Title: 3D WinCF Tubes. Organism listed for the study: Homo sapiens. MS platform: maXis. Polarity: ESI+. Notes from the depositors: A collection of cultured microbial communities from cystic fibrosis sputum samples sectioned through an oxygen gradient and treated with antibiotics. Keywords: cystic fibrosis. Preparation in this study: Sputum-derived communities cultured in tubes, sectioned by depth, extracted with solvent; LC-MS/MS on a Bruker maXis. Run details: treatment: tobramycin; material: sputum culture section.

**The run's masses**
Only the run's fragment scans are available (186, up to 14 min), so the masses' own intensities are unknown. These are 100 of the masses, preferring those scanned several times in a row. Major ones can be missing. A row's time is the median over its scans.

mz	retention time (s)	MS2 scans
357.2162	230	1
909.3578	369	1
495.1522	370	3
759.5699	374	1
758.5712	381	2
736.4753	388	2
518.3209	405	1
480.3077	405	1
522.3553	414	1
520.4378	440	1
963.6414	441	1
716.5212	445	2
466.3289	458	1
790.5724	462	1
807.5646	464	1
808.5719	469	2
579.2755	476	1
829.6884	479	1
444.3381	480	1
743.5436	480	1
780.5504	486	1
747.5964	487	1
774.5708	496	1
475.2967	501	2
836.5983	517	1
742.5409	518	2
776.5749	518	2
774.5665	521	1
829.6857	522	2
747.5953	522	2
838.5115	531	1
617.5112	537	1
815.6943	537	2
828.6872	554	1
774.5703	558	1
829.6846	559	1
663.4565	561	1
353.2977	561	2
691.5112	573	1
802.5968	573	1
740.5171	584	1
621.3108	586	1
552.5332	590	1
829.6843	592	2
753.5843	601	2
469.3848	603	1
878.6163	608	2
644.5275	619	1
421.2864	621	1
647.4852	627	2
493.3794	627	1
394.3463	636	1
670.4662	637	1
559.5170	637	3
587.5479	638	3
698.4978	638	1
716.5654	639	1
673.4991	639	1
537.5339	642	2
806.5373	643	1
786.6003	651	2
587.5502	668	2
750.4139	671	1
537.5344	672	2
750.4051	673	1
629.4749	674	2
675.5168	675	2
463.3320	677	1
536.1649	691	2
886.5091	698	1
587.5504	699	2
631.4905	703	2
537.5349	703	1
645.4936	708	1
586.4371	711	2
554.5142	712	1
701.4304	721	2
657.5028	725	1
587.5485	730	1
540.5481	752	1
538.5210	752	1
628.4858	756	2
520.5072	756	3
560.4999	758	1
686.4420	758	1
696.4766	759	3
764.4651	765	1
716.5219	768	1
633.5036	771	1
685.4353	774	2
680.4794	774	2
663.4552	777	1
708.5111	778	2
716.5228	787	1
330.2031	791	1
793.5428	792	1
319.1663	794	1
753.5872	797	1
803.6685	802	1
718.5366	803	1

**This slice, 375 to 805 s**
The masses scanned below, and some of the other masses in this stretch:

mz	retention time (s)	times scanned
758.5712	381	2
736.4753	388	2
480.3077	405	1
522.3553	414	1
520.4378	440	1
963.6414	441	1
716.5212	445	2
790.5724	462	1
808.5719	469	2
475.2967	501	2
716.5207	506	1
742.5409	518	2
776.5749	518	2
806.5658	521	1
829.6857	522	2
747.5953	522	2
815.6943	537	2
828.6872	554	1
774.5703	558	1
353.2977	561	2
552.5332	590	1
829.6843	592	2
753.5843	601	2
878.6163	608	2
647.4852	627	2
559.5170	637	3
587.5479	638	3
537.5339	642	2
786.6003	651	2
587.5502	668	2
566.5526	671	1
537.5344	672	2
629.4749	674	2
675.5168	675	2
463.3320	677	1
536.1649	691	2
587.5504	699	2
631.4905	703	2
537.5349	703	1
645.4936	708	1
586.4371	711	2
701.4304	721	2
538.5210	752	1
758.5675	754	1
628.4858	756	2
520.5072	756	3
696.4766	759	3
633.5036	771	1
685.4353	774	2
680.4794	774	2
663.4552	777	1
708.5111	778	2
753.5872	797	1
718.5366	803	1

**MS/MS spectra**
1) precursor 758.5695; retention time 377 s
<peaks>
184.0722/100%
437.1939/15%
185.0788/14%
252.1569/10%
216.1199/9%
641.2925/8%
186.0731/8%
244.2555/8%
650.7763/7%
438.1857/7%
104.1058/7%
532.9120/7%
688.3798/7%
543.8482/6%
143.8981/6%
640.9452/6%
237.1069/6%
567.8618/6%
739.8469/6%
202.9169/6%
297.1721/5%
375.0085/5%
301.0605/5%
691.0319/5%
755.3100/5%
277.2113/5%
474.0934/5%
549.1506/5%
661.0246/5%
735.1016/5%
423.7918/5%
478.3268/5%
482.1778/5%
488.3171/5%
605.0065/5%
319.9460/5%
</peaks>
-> Lipid: PC 34:2 (C42H80NO8P, [M+H]+).
Peak assignments: m/z 478.3268 C24H49NO6P+; m/z 252.1569 C14H22NO3+; m/z 185.0788 C9H13O4+; m/z 104.1058 C5H14NO+

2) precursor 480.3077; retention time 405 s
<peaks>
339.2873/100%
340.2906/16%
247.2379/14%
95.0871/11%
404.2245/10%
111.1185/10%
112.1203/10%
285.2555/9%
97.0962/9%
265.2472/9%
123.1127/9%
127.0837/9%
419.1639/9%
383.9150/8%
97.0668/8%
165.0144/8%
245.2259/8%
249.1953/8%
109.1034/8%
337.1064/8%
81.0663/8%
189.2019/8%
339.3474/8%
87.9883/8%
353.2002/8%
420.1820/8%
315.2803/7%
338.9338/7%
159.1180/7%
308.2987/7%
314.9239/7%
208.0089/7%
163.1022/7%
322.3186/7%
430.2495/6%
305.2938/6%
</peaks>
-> lysophosphatidylethanolamine; LPE 18:1; C23H46NO7P; [M+H]+.
Peak assignments: m/z 339.2873 C21H39O3+; m/z 285.2555 C21H33+; m/z 245.2259 C18H29+

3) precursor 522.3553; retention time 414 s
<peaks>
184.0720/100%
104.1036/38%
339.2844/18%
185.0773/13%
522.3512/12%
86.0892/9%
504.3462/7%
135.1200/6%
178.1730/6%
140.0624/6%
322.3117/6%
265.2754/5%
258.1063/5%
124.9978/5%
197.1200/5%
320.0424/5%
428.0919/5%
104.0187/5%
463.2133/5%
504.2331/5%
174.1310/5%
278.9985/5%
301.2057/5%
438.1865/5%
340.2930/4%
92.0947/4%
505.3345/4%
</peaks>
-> The ion is C26H53NO7P+. Likely class: Glycerophospholipids.
Peak assignments: m/z 522.3512 precursor; m/z 504.3462 C26H51NO6P+; m/z 322.3117 C21H40NO+

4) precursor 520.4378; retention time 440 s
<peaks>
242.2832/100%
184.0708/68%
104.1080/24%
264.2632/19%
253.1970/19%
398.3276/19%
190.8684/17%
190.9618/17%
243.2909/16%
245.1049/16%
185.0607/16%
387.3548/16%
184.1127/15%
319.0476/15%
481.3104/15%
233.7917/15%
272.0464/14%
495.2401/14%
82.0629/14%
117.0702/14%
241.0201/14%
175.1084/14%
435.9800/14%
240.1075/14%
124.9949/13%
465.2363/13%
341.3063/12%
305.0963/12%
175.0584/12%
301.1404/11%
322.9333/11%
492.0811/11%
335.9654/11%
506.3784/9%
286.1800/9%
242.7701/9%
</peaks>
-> By mass alone: 117.0702 C9H9+, 104.1080 C5H14NO+. Commonly read as 104.1080 (choline), though other structures fit. Formula candidates: C29H62NO4S+, score 0.11.

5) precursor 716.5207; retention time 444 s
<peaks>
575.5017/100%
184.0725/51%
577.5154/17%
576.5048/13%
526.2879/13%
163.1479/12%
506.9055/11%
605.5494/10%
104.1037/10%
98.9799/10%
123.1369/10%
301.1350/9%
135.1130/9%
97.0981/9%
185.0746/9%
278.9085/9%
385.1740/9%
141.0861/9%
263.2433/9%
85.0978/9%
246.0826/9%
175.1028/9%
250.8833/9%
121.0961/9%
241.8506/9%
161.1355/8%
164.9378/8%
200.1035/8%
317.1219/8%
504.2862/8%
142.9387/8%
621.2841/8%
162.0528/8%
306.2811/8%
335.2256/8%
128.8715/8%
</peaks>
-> The ion is C39H75NO8P+. Likely class: Glycerophospholipids.
Peak assignments: m/z 577.5154 C37H69O4+; m/z 575.5017 C37H67O4+; m/z 385.1740 C19H30O6P+; m/z 200.1035 C6H19NO4P+; m/z 163.1479 C12H19+

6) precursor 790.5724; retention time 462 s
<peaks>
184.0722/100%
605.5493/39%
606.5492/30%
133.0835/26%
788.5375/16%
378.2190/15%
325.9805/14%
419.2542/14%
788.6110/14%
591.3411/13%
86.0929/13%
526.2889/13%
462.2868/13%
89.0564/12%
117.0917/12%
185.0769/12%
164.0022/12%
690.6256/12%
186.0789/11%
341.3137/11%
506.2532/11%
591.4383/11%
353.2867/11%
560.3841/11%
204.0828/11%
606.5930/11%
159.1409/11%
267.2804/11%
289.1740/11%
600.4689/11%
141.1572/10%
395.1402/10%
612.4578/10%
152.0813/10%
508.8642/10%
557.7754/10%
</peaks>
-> Level 3: PC O-38:7 | C46H80NO7P | [M+H]+. Sum composition; the individual chains are not resolved.
Peak assignments: m/z 606.5930 C43H76N+; m/z 605.5493 C39H73O4+; m/z 600.4689 C34H67NO5P+; m/z 591.4383 C32H64O7P+; m/z 591.3411 C33H52O7P+; m/z 560.3841 C33H55NO4P+; m/z 526.2889 C27H45NO7P+; m/z 117.0917 C6H13O2+

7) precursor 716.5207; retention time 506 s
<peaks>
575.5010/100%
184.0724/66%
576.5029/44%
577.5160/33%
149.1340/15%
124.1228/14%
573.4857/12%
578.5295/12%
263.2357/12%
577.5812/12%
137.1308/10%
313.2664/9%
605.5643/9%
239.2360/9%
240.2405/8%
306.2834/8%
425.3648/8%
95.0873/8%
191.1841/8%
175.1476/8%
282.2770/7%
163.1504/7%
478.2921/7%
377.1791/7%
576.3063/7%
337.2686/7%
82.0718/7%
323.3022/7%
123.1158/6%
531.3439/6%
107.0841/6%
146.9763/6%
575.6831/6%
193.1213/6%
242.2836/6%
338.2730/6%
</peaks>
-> The ion is C39H75NO8P+. Likely class: Glycerophospholipids.
Peak assignments: m/z 577.5160 C37H69O4+; m/z 575.5010 C37H67O4+; m/z 573.4857 C37H65O4+; m/z 531.3439 C28H52O7P+; m/z 478.2921 C23H45NO7P+; m/z 425.3648 C26H49O4+; m/z 282.2770 C18H36NO+; m/z 263.2357 C18H31O+; m/z 242.2836 C16H36N+; m/z 239.2360 C16H31O+; m/z 193.1213 C12H17O2+; m/z 175.1476 C13H19+; m/z 137.1308 C10H17+; m/z 123.1158 C9H15+; m/z 107.0841 C8H11+

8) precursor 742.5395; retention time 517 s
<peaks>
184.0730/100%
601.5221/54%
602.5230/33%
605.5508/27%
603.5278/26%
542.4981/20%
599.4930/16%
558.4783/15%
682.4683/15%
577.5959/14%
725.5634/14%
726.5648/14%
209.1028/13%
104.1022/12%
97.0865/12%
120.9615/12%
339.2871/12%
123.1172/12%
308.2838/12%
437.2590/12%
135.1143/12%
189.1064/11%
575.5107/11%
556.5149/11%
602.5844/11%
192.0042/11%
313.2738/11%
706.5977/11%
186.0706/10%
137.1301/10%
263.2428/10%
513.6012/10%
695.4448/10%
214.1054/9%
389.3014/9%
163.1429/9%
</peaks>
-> The ion is C41H77NO8P+. Likely class: Glycerophospholipids.
Peak assignments: m/z 605.5508 C39H73O4+; m/z 602.5844 C40H76NO2+; m/z 602.5230 C35H73NO4P+; m/z 601.5221 C39H69O4+; m/z 389.3014 C25H41O3+; m/z 339.2871 C21H39O3+; m/z 313.2738 C19H37O3+; m/z 214.1054 C10H16NO4+; m/z 192.0042 C5H7NO5P+; m/z 123.1172 C9H15+

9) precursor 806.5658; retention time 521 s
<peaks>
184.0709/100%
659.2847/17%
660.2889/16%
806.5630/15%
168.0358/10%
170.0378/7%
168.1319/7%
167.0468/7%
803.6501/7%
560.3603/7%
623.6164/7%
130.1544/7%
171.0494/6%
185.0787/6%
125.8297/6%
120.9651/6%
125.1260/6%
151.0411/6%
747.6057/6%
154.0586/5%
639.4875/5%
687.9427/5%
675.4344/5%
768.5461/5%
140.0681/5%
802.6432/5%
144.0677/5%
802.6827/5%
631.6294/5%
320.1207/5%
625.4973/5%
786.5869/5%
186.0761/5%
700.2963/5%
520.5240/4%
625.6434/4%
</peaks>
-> Lipid: PC 38:6 (C46H80NO8P, [M+H]+).
Peak assignments: m/z 806.5630 precursor; m/z 768.5461 C43H79NO8P+; m/z 675.4344 C39H64O7P+; m/z 639.4875 C41H68O3P+; m/z 185.0787 C9H13O4+; m/z 167.0468 C5H12O4P+

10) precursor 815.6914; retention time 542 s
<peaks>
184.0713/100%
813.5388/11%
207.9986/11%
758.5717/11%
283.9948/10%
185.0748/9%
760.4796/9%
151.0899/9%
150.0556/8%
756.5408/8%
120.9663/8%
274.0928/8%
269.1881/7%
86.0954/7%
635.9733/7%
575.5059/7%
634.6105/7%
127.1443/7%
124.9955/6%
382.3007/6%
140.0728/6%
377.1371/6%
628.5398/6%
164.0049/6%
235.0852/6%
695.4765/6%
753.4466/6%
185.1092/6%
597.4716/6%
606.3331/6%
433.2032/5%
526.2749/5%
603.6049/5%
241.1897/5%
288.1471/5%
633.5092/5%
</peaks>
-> Tentatively the lipid SM 42:1;O2 (C47H95N2O6P, [M+H]+). This scan alone may not settle the call.
Peak assignments: m/z 634.6105 C41H80NO3+; m/z 628.5398 C37H75NO4P+; m/z 603.6049 C41H79O2+; m/z 241.1897 C13H25N2O2+; m/z 207.9986 C5H7NO6P+; m/z 150.0556 C8H8NO2+; m/z 86.0954 C5H12N+

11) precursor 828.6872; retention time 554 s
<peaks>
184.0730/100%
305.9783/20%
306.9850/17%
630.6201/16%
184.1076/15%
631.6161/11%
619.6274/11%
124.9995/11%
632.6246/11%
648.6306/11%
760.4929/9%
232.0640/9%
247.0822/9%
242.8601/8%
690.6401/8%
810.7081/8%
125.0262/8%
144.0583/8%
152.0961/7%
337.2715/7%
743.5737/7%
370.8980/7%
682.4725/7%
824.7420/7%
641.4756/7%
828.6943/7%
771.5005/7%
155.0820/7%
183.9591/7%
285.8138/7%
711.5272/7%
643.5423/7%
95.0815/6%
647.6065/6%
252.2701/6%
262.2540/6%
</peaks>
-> ether phosphatidylcholine; PC O-40:2; C48H94NO7P; [M+H]+. Sum composition; the individual chains are not resolved.
Peak assignments: m/z 690.6401 C44H84NO4+; m/z 643.5423 C38H76O5P+; m/z 337.2715 C21H37O3+; m/z 262.2540 C18H32N+; m/z 184.1076 C6H19NO3P+; m/z 155.0820 C5H16O3P+; m/z 124.9995 C2H6O4P+

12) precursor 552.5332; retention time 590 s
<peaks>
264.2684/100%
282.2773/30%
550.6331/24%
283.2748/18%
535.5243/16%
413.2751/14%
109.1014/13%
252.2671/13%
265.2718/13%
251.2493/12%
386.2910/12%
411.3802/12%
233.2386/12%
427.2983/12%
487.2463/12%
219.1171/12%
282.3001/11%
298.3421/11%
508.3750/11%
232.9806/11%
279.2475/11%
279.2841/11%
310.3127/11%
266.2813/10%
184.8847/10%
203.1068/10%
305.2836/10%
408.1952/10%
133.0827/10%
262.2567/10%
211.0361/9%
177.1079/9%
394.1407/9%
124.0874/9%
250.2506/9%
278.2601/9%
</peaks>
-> ceramide; Cer 18:1;O2/17:0; C35H69NO3; [M+H]+.
Peak assignments: m/z 411.3802 C26H51O3+; m/z 282.2773 C18H36NO+; m/z 266.2813 C18H36N+; m/z 264.2684 C18H34N+; m/z 252.2671 C17H34N+; m/z 250.2506 C17H32N+; m/z 109.1014 C8H13+

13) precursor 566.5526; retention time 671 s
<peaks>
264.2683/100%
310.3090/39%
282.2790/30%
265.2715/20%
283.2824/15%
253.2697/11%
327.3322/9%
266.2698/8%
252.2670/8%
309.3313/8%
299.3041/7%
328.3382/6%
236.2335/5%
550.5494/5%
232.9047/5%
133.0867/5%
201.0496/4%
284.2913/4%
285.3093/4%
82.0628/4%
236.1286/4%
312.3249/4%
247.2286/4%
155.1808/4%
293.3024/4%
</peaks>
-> Lipid: Cer 18:1;O2/18:0 (C36H71NO3, [M+H]+).
Peak assignments: m/z 312.3249 C20H42NO+; m/z 310.3090 C20H40NO+; m/z 284.2913 C18H38NO+; m/z 282.2790 C18H36NO+; m/z 264.2683 C18H34N+; m/z 252.2670 C17H34N+

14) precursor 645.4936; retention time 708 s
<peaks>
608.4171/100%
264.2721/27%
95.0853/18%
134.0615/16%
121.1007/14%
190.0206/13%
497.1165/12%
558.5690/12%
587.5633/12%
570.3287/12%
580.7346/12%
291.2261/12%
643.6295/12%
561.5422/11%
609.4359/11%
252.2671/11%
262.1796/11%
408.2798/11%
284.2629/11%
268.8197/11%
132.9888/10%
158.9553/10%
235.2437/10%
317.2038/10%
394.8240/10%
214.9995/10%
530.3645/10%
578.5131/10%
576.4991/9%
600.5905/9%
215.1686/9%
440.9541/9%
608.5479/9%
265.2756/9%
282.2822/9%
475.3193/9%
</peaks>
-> By mass alone: 121.1007 C9H13+, 95.0853 C7H11+.

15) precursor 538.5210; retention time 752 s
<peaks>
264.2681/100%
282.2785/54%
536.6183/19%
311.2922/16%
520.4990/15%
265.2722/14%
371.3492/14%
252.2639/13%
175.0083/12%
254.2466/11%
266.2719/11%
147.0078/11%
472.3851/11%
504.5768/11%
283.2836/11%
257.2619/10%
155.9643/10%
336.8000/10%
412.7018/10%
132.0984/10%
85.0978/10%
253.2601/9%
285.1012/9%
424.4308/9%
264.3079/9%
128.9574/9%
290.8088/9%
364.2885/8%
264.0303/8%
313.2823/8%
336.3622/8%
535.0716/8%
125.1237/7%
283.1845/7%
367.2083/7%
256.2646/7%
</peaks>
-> Lipid: Cer 18:1;O2/16:0 (C34H67NO3, [M+H]+).
Peak assignments: m/z 371.3492 C23H47O3+; m/z 336.3622 C23H46N+; m/z 311.2922 C20H39O2+; m/z 282.2785 C18H36NO+; m/z 264.2681 C18H34N+; m/z 256.2646 C16H34NO+; m/z 254.2466 C16H32NO+

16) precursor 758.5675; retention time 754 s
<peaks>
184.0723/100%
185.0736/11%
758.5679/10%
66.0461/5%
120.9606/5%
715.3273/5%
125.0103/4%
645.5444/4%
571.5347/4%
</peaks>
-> [M+H]+ of PC 34:2, C42H80NO8P.
Peak assignments: m/z 758.5679 precursor; m/z 645.5444 C41H73O5+

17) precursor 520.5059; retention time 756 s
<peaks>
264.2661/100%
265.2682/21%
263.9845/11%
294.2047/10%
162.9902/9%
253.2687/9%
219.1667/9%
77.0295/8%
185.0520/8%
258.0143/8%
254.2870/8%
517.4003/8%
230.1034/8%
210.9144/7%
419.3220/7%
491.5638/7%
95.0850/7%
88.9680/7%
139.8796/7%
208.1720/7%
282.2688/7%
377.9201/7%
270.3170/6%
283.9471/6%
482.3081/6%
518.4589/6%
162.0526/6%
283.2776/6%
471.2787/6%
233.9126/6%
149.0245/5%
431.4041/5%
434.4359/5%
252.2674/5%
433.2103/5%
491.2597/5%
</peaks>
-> Appears at about the same time as scan 15, and together they fit one molecule, C34H67NO3, as [M+H]+ there and [M+H-H2O]+ here. [M+H-H2O]+ of Cer 18:1;O2/16:0, C34H67NO3 (rule-based lipid annotation).
Peak assignments: m/z 434.4359 C29H56NO+; m/z 264.2661 C18H34N+; m/z 252.2674 C17H34N+; m/z 95.0850 C7H11+

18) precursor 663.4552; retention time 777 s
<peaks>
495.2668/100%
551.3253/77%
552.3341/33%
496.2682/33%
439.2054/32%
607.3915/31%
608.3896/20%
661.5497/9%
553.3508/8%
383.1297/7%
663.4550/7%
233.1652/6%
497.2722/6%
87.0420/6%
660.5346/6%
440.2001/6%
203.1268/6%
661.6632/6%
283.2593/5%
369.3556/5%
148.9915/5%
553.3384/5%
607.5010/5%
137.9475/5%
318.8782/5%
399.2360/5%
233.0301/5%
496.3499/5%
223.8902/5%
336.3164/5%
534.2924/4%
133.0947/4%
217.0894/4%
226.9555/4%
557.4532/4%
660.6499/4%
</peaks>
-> Level 3: C42H63O4P | [M+H]+ | Tris(2,4-di-tert-butylphenyl)phosphate or isomer | CC(C)(C)c1cc(C(C)(C)C)ccc1OP(=O)(Oc1ccc(C(C)(C)C)cc1C(C)(C)C)Oc1ccc(C(C)(C)C)cc1C(C)(C)C. (Organic acids and derivatives / Organic phosphoric acids and derivatives).
Peak assignments: m/z 663.4550 precursor; m/z 607.3915 C38H56O4P+; m/z 551.3253 C34H48O4P+; m/z 495.2668 C30H40O4P+; m/z 439.2054 C26H32O4P+

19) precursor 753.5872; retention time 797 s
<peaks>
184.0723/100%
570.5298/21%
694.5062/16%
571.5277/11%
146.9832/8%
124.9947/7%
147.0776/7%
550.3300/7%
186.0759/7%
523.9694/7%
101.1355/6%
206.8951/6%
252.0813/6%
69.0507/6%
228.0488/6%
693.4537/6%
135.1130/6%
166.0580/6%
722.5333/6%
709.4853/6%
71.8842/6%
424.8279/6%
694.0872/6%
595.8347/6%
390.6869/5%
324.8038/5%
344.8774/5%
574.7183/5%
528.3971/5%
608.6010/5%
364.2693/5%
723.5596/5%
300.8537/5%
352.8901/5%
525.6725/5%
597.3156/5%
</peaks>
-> C43H82N2O6P+; most likely C43H81N2O6P as [M+H]+. No structure assigned.
Peak assignments: m/z 146.9832 C4H4O4P+; m/z 135.1130 C5H15N2O2+

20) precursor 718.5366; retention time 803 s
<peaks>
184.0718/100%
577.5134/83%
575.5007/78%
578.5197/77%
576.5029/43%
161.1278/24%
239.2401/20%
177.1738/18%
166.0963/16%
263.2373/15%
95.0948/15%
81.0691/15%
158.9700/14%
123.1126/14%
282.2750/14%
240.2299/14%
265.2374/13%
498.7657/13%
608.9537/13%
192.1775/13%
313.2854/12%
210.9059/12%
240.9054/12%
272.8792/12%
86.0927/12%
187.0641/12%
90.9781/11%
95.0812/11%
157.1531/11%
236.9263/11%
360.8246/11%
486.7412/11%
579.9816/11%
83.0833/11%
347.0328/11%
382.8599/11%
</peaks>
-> The ion is C39H77NO8P+. Likely class: Glycerophospholipids.
Peak assignments: m/z 577.5134 C37H69O4+; m/z 575.5007 C37H67O4+; m/z 313.2854 C23H37+; m/z 263.2373 C18H31O+; m/z 240.2299 C15H30NO+; m/z 81.0691 C6H9+

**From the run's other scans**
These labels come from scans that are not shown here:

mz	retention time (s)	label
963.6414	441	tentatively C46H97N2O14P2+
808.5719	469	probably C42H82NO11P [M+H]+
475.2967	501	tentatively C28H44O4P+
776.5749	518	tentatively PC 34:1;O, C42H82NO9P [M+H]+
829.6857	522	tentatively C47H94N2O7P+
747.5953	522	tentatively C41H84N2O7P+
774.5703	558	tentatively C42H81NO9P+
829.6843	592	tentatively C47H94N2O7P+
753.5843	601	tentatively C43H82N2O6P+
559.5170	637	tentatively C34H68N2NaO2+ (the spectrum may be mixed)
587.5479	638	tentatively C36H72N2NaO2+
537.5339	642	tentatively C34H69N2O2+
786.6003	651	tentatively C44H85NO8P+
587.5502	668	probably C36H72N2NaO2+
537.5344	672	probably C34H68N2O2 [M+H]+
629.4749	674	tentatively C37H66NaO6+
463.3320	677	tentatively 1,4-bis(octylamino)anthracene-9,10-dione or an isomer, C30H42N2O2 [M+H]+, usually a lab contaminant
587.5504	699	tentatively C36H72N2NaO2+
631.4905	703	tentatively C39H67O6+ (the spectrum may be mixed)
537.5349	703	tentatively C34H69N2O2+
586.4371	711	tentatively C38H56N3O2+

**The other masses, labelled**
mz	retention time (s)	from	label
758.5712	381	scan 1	PC 34:2, C42H80NO8P [M+H]+
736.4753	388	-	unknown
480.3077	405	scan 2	LPE 18:1, C23H46NO7P [M+H]+
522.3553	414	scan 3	C26H53NO7P+
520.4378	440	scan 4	unknown
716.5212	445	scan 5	C39H75NO8P+
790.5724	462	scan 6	PC O-38:7, C46H80NO7P [M+H]+
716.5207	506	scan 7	C39H75NO8P+
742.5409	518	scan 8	C41H77NO8P+
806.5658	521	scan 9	PC 38:6, C46H80NO8P [M+H]+
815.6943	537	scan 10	tentatively SM 42:1;O2, C47H95N2O6P [M+H]+
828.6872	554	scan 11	PC O-40:2, C48H94NO7P [M+H]+
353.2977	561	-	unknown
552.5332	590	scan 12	Cer 18:1;O2/17:0, C35H69NO3 [M+H]+
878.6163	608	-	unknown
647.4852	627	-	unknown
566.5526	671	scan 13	Cer 18:1;O2/18:0, C36H71NO3 [M+H]+
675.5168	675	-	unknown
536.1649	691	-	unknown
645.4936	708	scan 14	unknown
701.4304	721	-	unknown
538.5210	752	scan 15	Cer 18:1;O2/16:0, C34H67NO3 [M+H]+
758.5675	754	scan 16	PC 34:2, C42H80NO8P [M+H]+
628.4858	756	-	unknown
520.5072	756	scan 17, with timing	probably [M+H-H2O]+ of the molecule that gives 538.5210 (Cer 18:1;O2/16:0)
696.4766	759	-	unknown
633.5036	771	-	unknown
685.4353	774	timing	probably [M+Na]+ of the molecule that gives 663.4552 (tentatively Tris(2,4-di-tert-butylphenyl)phosphate or an isomer), usually a lab contaminant
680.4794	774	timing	probably [M+NH4]+ of the molecule that gives 663.4552 (tentatively Tris(2,4-di-tert-butylphenyl)phosphate or an isomer), usually a lab contaminant
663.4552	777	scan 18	tentatively Tris(2,4-di-tert-butylphenyl)phosphate or an isomer, C42H63O4P [M+H]+, usually a lab contaminant
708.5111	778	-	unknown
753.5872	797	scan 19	probably C43H81N2O6P [M+H]+
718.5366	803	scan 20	C39H77NO8P+

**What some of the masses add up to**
- At 752 s, 2 masses probably come from one molecule, Cer 18:1;O2/16:0 (C34H67NO3): 538.5210 [M+H]+ and 520.5072 [M+H-H2O]+.
- At 777 s, 3 masses probably come from one molecule, tentatively Tris(2,4-di-tert-butylphenyl)phosphate or an isomer (C42H63O4P), usually a lab contaminant: 663.4552 [M+H]+, 685.4353 [M+Na]+ and 680.4794 [M+NH4]+.